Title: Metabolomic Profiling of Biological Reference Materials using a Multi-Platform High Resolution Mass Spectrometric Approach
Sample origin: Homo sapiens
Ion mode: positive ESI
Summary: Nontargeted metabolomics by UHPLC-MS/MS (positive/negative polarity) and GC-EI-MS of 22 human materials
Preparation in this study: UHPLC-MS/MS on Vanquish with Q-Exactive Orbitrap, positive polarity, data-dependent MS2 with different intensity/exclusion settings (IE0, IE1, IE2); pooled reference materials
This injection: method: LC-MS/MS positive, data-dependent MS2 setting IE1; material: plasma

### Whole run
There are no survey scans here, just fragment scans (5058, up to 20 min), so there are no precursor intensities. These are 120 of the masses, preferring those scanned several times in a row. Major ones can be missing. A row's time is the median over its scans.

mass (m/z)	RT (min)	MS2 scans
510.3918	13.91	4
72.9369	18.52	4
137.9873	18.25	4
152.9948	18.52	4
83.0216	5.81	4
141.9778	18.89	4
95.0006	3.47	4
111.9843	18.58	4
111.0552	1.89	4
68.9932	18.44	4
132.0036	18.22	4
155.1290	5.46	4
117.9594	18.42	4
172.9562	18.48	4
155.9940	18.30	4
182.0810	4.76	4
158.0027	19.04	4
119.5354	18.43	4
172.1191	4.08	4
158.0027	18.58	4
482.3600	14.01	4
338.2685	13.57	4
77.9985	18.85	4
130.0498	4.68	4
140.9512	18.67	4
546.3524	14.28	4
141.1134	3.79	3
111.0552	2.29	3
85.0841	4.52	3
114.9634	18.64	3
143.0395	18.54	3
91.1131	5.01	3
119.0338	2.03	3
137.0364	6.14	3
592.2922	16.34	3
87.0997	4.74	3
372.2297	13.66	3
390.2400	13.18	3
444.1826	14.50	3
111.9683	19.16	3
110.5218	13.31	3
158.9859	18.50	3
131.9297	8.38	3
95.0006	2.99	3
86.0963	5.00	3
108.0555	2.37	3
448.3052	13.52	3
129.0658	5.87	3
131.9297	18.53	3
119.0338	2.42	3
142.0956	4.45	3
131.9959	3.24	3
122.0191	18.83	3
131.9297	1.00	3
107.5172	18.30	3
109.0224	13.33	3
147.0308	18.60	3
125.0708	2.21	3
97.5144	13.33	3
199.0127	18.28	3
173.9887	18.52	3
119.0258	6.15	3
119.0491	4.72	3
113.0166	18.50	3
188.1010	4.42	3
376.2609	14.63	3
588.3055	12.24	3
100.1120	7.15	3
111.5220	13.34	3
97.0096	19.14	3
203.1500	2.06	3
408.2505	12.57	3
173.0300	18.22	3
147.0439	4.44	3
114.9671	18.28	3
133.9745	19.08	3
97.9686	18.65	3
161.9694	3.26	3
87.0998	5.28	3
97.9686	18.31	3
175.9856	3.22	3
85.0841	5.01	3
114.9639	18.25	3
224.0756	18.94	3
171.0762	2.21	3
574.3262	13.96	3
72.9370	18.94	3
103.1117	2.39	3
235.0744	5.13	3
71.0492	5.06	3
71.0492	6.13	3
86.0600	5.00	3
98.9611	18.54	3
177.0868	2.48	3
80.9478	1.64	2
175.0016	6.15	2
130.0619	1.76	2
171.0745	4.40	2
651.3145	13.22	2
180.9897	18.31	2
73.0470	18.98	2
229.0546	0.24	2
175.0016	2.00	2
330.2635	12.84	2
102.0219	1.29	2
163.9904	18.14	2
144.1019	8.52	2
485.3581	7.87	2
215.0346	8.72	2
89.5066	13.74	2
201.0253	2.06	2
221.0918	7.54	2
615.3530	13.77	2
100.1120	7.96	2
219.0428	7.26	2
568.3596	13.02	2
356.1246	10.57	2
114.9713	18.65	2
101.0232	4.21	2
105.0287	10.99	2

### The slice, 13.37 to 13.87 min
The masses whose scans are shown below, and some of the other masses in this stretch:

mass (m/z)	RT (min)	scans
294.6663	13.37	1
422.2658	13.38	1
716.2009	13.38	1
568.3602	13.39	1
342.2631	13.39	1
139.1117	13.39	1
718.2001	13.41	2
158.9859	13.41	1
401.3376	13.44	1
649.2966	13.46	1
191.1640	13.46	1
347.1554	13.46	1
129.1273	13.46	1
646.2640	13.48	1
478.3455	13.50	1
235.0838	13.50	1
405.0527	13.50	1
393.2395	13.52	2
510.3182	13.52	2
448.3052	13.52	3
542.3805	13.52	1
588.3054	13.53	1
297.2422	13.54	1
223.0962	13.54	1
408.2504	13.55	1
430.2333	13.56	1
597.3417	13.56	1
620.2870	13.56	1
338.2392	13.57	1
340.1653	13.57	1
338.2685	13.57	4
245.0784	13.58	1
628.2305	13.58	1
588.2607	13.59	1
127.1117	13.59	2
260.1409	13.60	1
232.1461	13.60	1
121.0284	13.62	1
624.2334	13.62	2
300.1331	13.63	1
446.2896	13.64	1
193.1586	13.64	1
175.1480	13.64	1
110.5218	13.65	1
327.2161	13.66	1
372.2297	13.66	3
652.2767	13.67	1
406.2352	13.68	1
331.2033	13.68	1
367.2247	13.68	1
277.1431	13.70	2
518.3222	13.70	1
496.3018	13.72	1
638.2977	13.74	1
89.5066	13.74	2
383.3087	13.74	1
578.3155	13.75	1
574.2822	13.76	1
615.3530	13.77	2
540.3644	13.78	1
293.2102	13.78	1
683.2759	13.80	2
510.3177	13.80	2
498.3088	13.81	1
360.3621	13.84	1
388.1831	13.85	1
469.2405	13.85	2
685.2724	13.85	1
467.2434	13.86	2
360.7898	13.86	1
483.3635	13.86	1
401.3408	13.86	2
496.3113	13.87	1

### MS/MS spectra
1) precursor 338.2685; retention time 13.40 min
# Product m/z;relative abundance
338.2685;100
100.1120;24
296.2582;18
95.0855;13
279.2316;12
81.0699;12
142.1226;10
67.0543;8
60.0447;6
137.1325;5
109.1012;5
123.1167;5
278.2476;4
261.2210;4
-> Composition C20H36NO3+; not identified further. Confidence 1.00.
Peak assignments: 60.0447: C2H6NO+; 67.0543: C5H7+; 81.0699: C6H9+; 95.0855: C7H11+; 100.1120: C6H14N+; 109.1012: C8H13+; 123.1167: C9H15+; 137.1325: C10H17+; 142.1226: C8H16NO+ (loss of C12H20O2); 261.2210: C18H29O+ (loss of C2H7NO2); 278.2476: C18H32NO+ (loss of C2H4O2); 279.2316: C18H31O2+ (loss of C2H5NO); 296.2582: C18H34NO2+ (loss of C2H2O); 338.2685: C20H36NO3+ precursor

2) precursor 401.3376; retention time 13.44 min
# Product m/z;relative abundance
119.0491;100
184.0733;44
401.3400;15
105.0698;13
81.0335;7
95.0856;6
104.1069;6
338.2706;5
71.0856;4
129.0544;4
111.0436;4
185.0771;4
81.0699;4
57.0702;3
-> Low-mass fragments fit 105.0698 C8H9+, 104.1069 C5H14NO+, 95.0856 C7H11+, 81.0335 C5H5O+. No confident formula. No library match.

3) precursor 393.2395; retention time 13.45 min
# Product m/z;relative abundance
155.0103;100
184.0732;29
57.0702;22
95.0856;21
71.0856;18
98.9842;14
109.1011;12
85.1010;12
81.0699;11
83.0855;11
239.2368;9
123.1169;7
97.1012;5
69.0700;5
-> Composition C19H38O6P+; not identified further. Confidence 1.00.
Peak assignments: 57.0702: C4H9+; 69.0700: C5H9+; 71.0856: C5H11+; 81.0699: C6H9+; 83.0855: C6H11+; 85.1010: C6H13+; 95.0856: C7H11+; 97.1012: C7H13+; 98.9842: H4O4P+; 109.1011: C8H13+; 123.1169: C9H15+; 155.0103: C3H8O5P+; 239.2368: C16H31O+ (loss of C3H7O5P)

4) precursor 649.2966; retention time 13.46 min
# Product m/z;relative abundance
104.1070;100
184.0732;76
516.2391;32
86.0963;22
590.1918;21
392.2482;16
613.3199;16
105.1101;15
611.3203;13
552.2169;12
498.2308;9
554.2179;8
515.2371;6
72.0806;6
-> Mass differences fit HCl to 613.3199. Low-mass fragments fit 104.1070 C5H14NO+, 86.0963 C5H12N+, 72.0806 C4H10N+. Commonly read as 104.1070 (choline), though other structures fit. No confident formula. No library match.

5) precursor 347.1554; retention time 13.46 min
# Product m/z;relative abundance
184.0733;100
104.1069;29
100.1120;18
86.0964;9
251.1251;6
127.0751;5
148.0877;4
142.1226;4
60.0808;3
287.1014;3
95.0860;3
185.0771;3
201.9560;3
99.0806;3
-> Low-mass fragments fit 127.0751 C7H11O2+, 104.1069 C5H14NO+, 100.1120 C6H14N+, 86.0964 C5H12N+. Commonly read as 104.1069 (choline), though other structures fit. No confident formula. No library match.

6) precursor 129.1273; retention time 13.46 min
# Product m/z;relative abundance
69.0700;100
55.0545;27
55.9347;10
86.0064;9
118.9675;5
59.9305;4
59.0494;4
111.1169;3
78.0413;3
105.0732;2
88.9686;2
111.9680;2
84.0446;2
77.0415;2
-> C8H17O+; most likely C8H16O as [M+H]+. No structure assigned. Confidence 0.98.
Peak assignments: 55.0545: C4H7+ (loss of C4H10O); 59.0494: C3H7O+ (loss of C5H10); 69.0700: C5H9+ (loss of C3H8O)

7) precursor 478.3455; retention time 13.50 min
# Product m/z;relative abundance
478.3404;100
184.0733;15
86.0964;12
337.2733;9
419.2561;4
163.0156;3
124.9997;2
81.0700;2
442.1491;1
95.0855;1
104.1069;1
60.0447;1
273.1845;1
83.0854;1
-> Low-mass fragments fit 104.1069 C5H14NO+, 95.0855 C7H11+, 86.0964 C5H12N+, 83.0854 C6H11+, 81.0700 C6H9+, 60.0447 C2H6NO+. No confident formula. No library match.

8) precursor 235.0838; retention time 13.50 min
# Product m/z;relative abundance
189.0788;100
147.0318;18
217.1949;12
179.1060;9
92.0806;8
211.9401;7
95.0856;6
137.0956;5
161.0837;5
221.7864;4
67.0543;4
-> Mass differences fit CH2O2 to 189.0788. Low-mass fragments fit 95.0856 C7H11+. Candidate ion formulas, none certain: C8H16N2O4P+ 0.19; C9H16ClN2O3+ 0.16. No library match.

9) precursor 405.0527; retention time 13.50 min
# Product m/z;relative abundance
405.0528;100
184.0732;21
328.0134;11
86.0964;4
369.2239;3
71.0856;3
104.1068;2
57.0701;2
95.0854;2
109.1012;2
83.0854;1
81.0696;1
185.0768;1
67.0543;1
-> Candidate ion formulas, none certain: C13H17N4O7S2+ 0.58. If right, neutral C13H16N4O7S2, [M+H]+. If C13H17N4O7S2+: fragment formulas: 109.1012 C8H13+, 95.0854 C7H11+, 86.0964 C5H12N+, 83.0854 C6H11+, 81.0696 C6H9+, 71.0856 C5H11+, 67.0543 C5H7+, 57.0701 C4H9+. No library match.

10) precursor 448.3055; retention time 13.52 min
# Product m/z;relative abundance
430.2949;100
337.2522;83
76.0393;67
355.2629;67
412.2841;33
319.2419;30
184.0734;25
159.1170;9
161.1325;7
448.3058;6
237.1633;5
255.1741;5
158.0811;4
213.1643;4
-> Composition C26H42NO5+; not identified further. Confidence 1.00.
Peak assignments: 76.0393: C2H6NO2+; 158.0811: C7H12NO3+; 159.1170: C12H15+; 161.1325: C12H17+; 237.1633: C18H21+; 255.1741: C18H23O+ (loss of C8H19NO4); 319.2419: C24H31+; 337.2522: C24H33O+; 355.2629: C24H35O2+ (loss of C2H7NO3); 412.2841: C26H38NO3+ (loss of 2 H2O); 430.2949: C26H40NO4+ (loss of H2O); 448.3058: C26H42NO5+ precursor

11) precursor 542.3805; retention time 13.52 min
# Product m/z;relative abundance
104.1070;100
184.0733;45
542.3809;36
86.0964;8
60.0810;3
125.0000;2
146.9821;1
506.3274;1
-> Composition C26H57NO8P+; not identified further. Confidence 1.00.
Peak assignments: 86.0964: C5H12N+; 104.1070: C5H14NO+; 184.0733: C5H15NO4P+; 542.3809: C26H57NO8P+ precursor

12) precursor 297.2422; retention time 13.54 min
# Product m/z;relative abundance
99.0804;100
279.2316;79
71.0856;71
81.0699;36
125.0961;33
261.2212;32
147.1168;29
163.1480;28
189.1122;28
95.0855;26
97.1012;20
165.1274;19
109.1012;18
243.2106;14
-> Composition C18H33O3+; not identified further. Confidence 1.00.
Peak assignments: 71.0856: C5H11+; 81.0699: C6H9+; 95.0855: C7H11+; 97.1012: C7H13+; 99.0804: C6H11O+ (loss of C12H22O2); 109.1012: C8H13+ (loss of C10H20O3); 125.0961: C8H13O+ (loss of C10H20O2); 147.1168: C11H15+; 163.1480: C12H19+ (loss of C6H14O3); 165.1274: C11H17O+ (loss of C7H16O2); 243.2106: C18H27+ (loss of 3 H2O); 261.2212: C18H29O+ (loss of 2 H2O); 279.2316: C18H31O2+ (loss of H2O)

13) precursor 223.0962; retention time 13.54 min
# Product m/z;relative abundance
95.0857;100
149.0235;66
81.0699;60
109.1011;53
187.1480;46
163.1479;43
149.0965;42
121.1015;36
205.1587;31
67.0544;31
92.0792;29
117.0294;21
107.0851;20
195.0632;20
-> C12H15O4+; most likely C12H14O4 as [M+H]+. No structure assigned. Confidence 0.96.
Peak assignments: 67.0544: C5H7+ (loss of C7H8O4); 81.0699: C6H9+ (loss of C6H6O4); 95.0857: C7H11+ (loss of C5H4O4); 107.0851: C8H11+ (loss of C4H4O4); 109.1011: C8H13+ (loss of C4H2O4); 121.1015: C9H13+ (loss of C3H2O4); 149.0235: C8H5O3+ (loss of C4H10O); 149.0965: C10H13O+ (loss of C2H2O3)

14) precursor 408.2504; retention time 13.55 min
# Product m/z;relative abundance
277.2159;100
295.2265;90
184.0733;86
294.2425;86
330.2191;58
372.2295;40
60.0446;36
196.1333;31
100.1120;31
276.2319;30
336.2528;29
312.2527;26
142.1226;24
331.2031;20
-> Mass differences fit 2 H2O to 372.2295. Candidate ion formulas, none certain: C19H39NO6P+ 0.83; C24H35NNaO3+ 0.08. If right, neutral C19H38NO6P, [M+H]+. If C19H39NO6P+: assigned ions: 372.2295 C19H35NO4P+, 331.2031 C17H32O4P+, 330.2191 C17H33NO3P+, 312.2527 C18H34NO3+, 295.2265 C18H31O3+, 294.2425 C18H32NO2+, 277.2159 C18H29O2+, 276.2319 C18H30NO+, 196.1333 C11H18NO2+, 184.0733 C5H15NO4P+, 142.1226 C8H16NO+, 100.1120 C6H14N+, 60.0446 C2H6NO+. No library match.

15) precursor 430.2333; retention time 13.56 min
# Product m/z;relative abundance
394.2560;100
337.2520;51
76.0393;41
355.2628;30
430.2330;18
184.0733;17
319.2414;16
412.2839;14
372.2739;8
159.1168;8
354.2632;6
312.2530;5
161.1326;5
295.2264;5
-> Mass differences fit HCl to 394.2560. Low-mass fragments fit 159.1168 C12H15+, 76.0393 C2H6NO2+. No confident formula. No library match.

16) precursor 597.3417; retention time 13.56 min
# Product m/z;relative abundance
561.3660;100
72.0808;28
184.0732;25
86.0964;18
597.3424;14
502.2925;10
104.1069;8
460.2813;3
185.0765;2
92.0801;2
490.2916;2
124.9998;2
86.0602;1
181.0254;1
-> Mass differences fit HCl to 561.3660. Low-mass fragments fit 104.1069 C5H14NO+, 86.0964 C5H12N+, 72.0808 C4H10N+. No confident formula. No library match.

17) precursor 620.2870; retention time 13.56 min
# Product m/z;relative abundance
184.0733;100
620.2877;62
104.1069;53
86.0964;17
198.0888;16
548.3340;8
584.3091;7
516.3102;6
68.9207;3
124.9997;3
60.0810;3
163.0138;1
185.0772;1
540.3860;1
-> Low-mass fragments fit 104.1069 C5H14NO+, 86.0964 C5H12N+. Commonly read as 104.1069 (choline), though other structures fit. No confident formula. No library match.

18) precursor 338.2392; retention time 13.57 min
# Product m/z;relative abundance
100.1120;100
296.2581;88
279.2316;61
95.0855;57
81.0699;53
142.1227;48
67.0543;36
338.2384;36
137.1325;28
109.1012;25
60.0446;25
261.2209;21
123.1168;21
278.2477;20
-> Low-mass fragments fit 137.1325 C10H17+, 123.1168 C9H15+, 109.1012 C8H13+, 100.1120 C6H14N+, 95.0855 C7H11+, 81.0699 C6H9+, 67.0543 C5H7+, 60.0446 C2H6NO+. No confident formula. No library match.

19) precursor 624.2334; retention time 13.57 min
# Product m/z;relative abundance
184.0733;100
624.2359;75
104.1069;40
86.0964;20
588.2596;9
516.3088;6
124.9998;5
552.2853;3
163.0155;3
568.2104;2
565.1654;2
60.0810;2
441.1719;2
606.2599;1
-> Low-mass fragments fit 104.1069 C5H14NO+, 86.0964 C5H12N+. Commonly read as 104.1069 (choline), though other structures fit. No confident formula. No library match.

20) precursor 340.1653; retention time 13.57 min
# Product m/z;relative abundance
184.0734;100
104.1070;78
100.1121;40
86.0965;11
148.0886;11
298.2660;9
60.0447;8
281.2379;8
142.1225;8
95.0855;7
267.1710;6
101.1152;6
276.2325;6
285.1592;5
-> Low-mass fragments fit 142.1225 C8H16NO+, 104.1070 C5H14NO+, 100.1121 C6H14N+, 95.0855 C7H11+, 86.0965 C5H12N+, 60.0447 C2H6NO+. Commonly read as 104.1070 (choline), though other structures fit. No confident formula. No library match.

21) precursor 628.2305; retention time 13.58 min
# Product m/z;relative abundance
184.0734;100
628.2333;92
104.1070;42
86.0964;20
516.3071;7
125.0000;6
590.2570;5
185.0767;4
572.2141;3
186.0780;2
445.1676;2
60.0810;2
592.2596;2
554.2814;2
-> Low-mass fragments fit 104.1070 C5H14NO+, 86.0964 C5H12N+. Commonly read as 104.1070 (choline), though other structures fit. No confident formula. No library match.

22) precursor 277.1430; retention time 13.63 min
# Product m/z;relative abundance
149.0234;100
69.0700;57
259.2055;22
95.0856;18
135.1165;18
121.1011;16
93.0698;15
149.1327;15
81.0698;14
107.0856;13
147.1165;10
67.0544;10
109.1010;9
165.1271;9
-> Composition C16H21O4+; not identified further. Confidence 0.98.
Peak assignments: 67.0544: C5H7+; 69.0700: C5H9+; 81.0698: C6H9+ (loss of C10H12O4); 93.0698: C7H9+ (loss of C9H12O4); 95.0856: C7H11+ (loss of C9H10O4); 107.0856: C8H11+ (loss of C8H10O4); 109.1010: C8H13+ (loss of C8H8O4); 121.1011: C9H13+ (loss of C7H8O4); 135.1165: C10H15+ (loss of C6H6O4); 147.1165: C11H15+ (loss of C5H6O4); 149.0234: C8H5O3+ (loss of C8H16O); 149.1327: C11H17+ (loss of C5H4O4); 165.1271: C11H17O+ (loss of C5H4O3)

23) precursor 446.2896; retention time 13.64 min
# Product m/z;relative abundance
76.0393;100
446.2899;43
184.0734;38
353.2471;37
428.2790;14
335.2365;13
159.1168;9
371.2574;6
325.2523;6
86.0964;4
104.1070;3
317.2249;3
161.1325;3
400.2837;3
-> The ion is best explained as C26H40NO5+.
Peak assignments: 76.0393: C2H6NO2+; 159.1168: C12H15+; 325.2523: C23H33O+ (loss of C3H7NO4); 335.2365: C24H31O+; 353.2471: C24H33O2+ (loss of C2H7NO3); 371.2574: C24H35O3+ (loss of C2H5NO2); 428.2790: C26H38NO4+ (loss of H2O); 446.2899: C26H40NO5+ precursor

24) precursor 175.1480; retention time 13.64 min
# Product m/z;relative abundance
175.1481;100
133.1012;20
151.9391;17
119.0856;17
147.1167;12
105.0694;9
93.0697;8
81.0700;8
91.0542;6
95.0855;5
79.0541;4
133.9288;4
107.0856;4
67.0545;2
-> Composition C13H19+; not identified further. Confidence 1.00.
Peak assignments: 67.0545: C5H7+ (loss of C8H12); 79.0541: C6H7+ (loss of C7H12); 81.0700: C6H9+ (loss of C7H10); 91.0542: C7H7+ (loss of C6H12); 93.0697: C7H9+ (loss of C6H10); 95.0855: C7H11+ (loss of C6H8); 105.0694: C8H9+ (loss of C5H10); 107.0856: C8H11+ (loss of C5H8); 119.0856: C9H11+ (loss of C4H8); 133.1012: C10H13+ (loss of C3H6); 147.1167: C11H15+ (loss of C2H4); 175.1481: C13H19+ precursor

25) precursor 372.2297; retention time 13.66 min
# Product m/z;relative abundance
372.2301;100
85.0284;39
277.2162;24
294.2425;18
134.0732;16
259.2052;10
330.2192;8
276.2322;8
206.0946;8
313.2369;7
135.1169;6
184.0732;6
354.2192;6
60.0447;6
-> Mass differences fit H2O to 354.2192, C2H2O to 330.2192. Low-mass fragments fit 135.1169 C10H15+, 85.0284 C4H5O2+, 60.0447 C2H6NO+. Candidate ion formulas, none certain: C19H35NO4P+ 0.50. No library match.

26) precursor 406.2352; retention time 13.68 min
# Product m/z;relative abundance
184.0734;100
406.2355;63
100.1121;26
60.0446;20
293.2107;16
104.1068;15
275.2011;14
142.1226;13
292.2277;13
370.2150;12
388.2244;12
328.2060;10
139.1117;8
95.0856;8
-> Mass differences fit H2O to 388.2244, 2 H2O to 370.2150. Candidate ion formulas, none certain: C19H37NO6P+ 0.84. If right, neutral C19H36NO6P, [M+H]+. If C19H37NO6P+: fragment formulas: 388.2244 C19H35NO5P+, 370.2150 C19H33NO4P+, 293.2107 C18H29O3+, 292.2277 C18H30NO2+, 275.2011 C18H27O2+, 184.0734 C5H15NO4P+, 142.1226 C8H16NO+, 139.1117 C9H15O+, 104.1068 C5H14NO+, 100.1121 C6H14N+, 95.0856 C7H11+, 60.0446 C2H6NO+. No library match.

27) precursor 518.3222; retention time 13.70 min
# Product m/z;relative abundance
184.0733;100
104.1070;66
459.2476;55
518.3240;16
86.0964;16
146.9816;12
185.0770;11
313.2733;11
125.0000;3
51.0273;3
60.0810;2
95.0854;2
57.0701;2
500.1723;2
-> Composition C24H50NNaO7P+; not identified further. Confidence 1.00.
Peak assignments: 86.0964: C5H12N+; 104.1070: C5H14NO+; 146.9816: C2H5NaO4P+; 313.2733: C19H37O3+; 459.2476: C21H41NaO7P+ (loss of C3H9N); 518.3240: C24H50NNaO7P+ precursor

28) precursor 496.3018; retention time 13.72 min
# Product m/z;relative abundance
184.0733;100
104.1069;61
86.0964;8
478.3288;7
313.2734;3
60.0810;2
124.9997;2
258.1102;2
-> Lipid PC 15:0 (C23H46NO8P, [M+H]+); chains and positions are not fixed. Confidence 0.93.
Peak assignments: 86.0964: C5H12N+; 104.1069: C5H14NO+; 184.0733: C5H15NO4P+

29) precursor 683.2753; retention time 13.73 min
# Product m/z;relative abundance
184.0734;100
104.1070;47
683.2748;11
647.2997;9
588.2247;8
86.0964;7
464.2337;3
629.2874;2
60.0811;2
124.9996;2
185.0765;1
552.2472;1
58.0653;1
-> Low-mass fragments fit 104.1070 C5H14NO+, 86.0964 C5H12N+. Commonly read as 104.1070 (choline), though other structures fit. No confident formula. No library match.

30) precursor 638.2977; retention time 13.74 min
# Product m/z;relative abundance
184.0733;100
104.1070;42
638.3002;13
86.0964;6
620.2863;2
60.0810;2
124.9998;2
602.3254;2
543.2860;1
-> Low-mass fragments fit 104.1070 C5H14NO+, 86.0964 C5H12N+. Commonly read as 104.1070 (choline), though other structures fit. No confident formula. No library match.

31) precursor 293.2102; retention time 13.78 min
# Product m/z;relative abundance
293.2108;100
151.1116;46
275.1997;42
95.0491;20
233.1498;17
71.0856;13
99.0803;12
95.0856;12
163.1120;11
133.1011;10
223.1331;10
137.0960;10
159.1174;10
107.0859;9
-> Composition C18H29O3+; not identified further. Confidence 1.00.
Peak assignments: 71.0856: C5H11+; 95.0491: C6H7O+ (loss of C12H22O2); 95.0856: C7H11+ (loss of C11H18O3); 99.0803: C6H11O+ (loss of C12H18O2); 107.0859: C8H11+ (loss of C10H18O3); 133.1011: C10H13+ (loss of C8H16O3); 137.0960: C9H13O+ (loss of C9H16O2); 151.1116: C10H15O+ (loss of C8H14O2); 159.1174: C12H15+ (loss of C6H14O3); 163.1120: C11H15O+ (loss of C7H14O2); 223.1331: C13H19O3+ (loss of C5H10); 275.1997: C18H27O2+ (loss of H2O); 293.2108: C18H29O3+ precursor

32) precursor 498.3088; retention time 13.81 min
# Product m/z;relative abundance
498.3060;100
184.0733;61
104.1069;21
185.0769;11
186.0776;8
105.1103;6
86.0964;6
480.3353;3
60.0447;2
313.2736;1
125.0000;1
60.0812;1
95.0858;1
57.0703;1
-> Tentatively the lipid PC 15:0 (C23H46NO8P, [M+H]+). What was isolated is the M+2 isotope of that ion. Confidence 0.64.

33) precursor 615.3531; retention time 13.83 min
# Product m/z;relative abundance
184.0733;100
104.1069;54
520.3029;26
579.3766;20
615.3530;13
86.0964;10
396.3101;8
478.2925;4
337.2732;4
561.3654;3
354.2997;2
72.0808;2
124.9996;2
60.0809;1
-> Tentative composition C28H57ClN2O8P+. Another ion of the same compound would help confirm this. Confidence 0.88.
Peak assignments: 86.0964: C5H12N+; 104.1069: C5H14NO+; 396.3101: C23H42NO4+; 579.3766: C28H56N2O8P+ (loss of HCl); 615.3530: C28H57ClN2O8P+ precursor

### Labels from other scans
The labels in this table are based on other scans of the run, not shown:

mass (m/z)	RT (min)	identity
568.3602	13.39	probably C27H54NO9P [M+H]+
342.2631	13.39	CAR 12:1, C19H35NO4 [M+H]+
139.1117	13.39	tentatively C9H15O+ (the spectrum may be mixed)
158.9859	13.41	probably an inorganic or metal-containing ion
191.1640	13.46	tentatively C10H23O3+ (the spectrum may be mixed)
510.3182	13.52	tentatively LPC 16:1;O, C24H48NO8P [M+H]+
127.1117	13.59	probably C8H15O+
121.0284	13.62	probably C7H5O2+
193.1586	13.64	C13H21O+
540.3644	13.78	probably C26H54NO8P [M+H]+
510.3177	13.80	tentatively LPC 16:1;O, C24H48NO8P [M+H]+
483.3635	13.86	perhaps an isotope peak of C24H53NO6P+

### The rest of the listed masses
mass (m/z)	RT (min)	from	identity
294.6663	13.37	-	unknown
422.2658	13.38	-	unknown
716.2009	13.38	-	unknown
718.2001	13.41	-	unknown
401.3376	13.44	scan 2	unknown
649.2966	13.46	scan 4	unknown
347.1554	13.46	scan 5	unknown
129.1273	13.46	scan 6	probably C8H16O [M+H]+
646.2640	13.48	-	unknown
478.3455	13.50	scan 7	unknown
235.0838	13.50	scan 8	unknown
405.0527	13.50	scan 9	unknown
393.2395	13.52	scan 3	C19H38O6P+
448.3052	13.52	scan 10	C26H42NO5+
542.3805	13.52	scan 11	C26H57NO8P+
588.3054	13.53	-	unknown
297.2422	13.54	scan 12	C18H33O3+
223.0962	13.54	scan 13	probably C12H14O4 [M+H]+
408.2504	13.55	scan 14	unknown
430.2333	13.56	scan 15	unknown
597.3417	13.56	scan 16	unknown
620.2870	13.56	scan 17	unknown
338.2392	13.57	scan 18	unknown
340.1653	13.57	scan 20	unknown
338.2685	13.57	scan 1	C20H36NO3+
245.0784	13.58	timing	probably [M+Na]+ of the molecule that gives 223.0962 (C12H14O4)
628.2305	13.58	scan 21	unknown
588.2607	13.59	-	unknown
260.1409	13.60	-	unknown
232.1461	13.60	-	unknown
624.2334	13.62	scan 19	unknown
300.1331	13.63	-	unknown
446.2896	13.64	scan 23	C26H40NO5+
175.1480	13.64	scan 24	C13H19+
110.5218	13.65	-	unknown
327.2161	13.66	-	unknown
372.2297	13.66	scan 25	unknown
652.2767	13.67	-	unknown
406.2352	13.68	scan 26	unknown
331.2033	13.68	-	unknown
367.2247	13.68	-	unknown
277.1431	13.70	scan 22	C16H21O4+
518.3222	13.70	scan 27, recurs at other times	C24H50NNaO7P+ (perhaps background, or a peak's tail)
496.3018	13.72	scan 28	PC 15:0, C23H46NO8P [M+H]+
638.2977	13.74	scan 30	unknown
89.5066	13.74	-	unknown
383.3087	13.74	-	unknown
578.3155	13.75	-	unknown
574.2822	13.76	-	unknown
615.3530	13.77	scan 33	tentatively C28H57ClN2O8P+
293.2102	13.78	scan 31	C18H29O3+
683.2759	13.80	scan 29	unknown
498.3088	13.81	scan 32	perhaps an isotope peak of C23H47NO8P+
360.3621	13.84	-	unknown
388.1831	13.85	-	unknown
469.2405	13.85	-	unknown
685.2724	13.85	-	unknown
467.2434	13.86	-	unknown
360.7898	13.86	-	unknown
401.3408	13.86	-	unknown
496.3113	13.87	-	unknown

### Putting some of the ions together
- At 13.54 min, 2 masses probably come from one molecule, C12H14O4: 223.0962 [M+H]+ and 245.0784 [M+Na]+.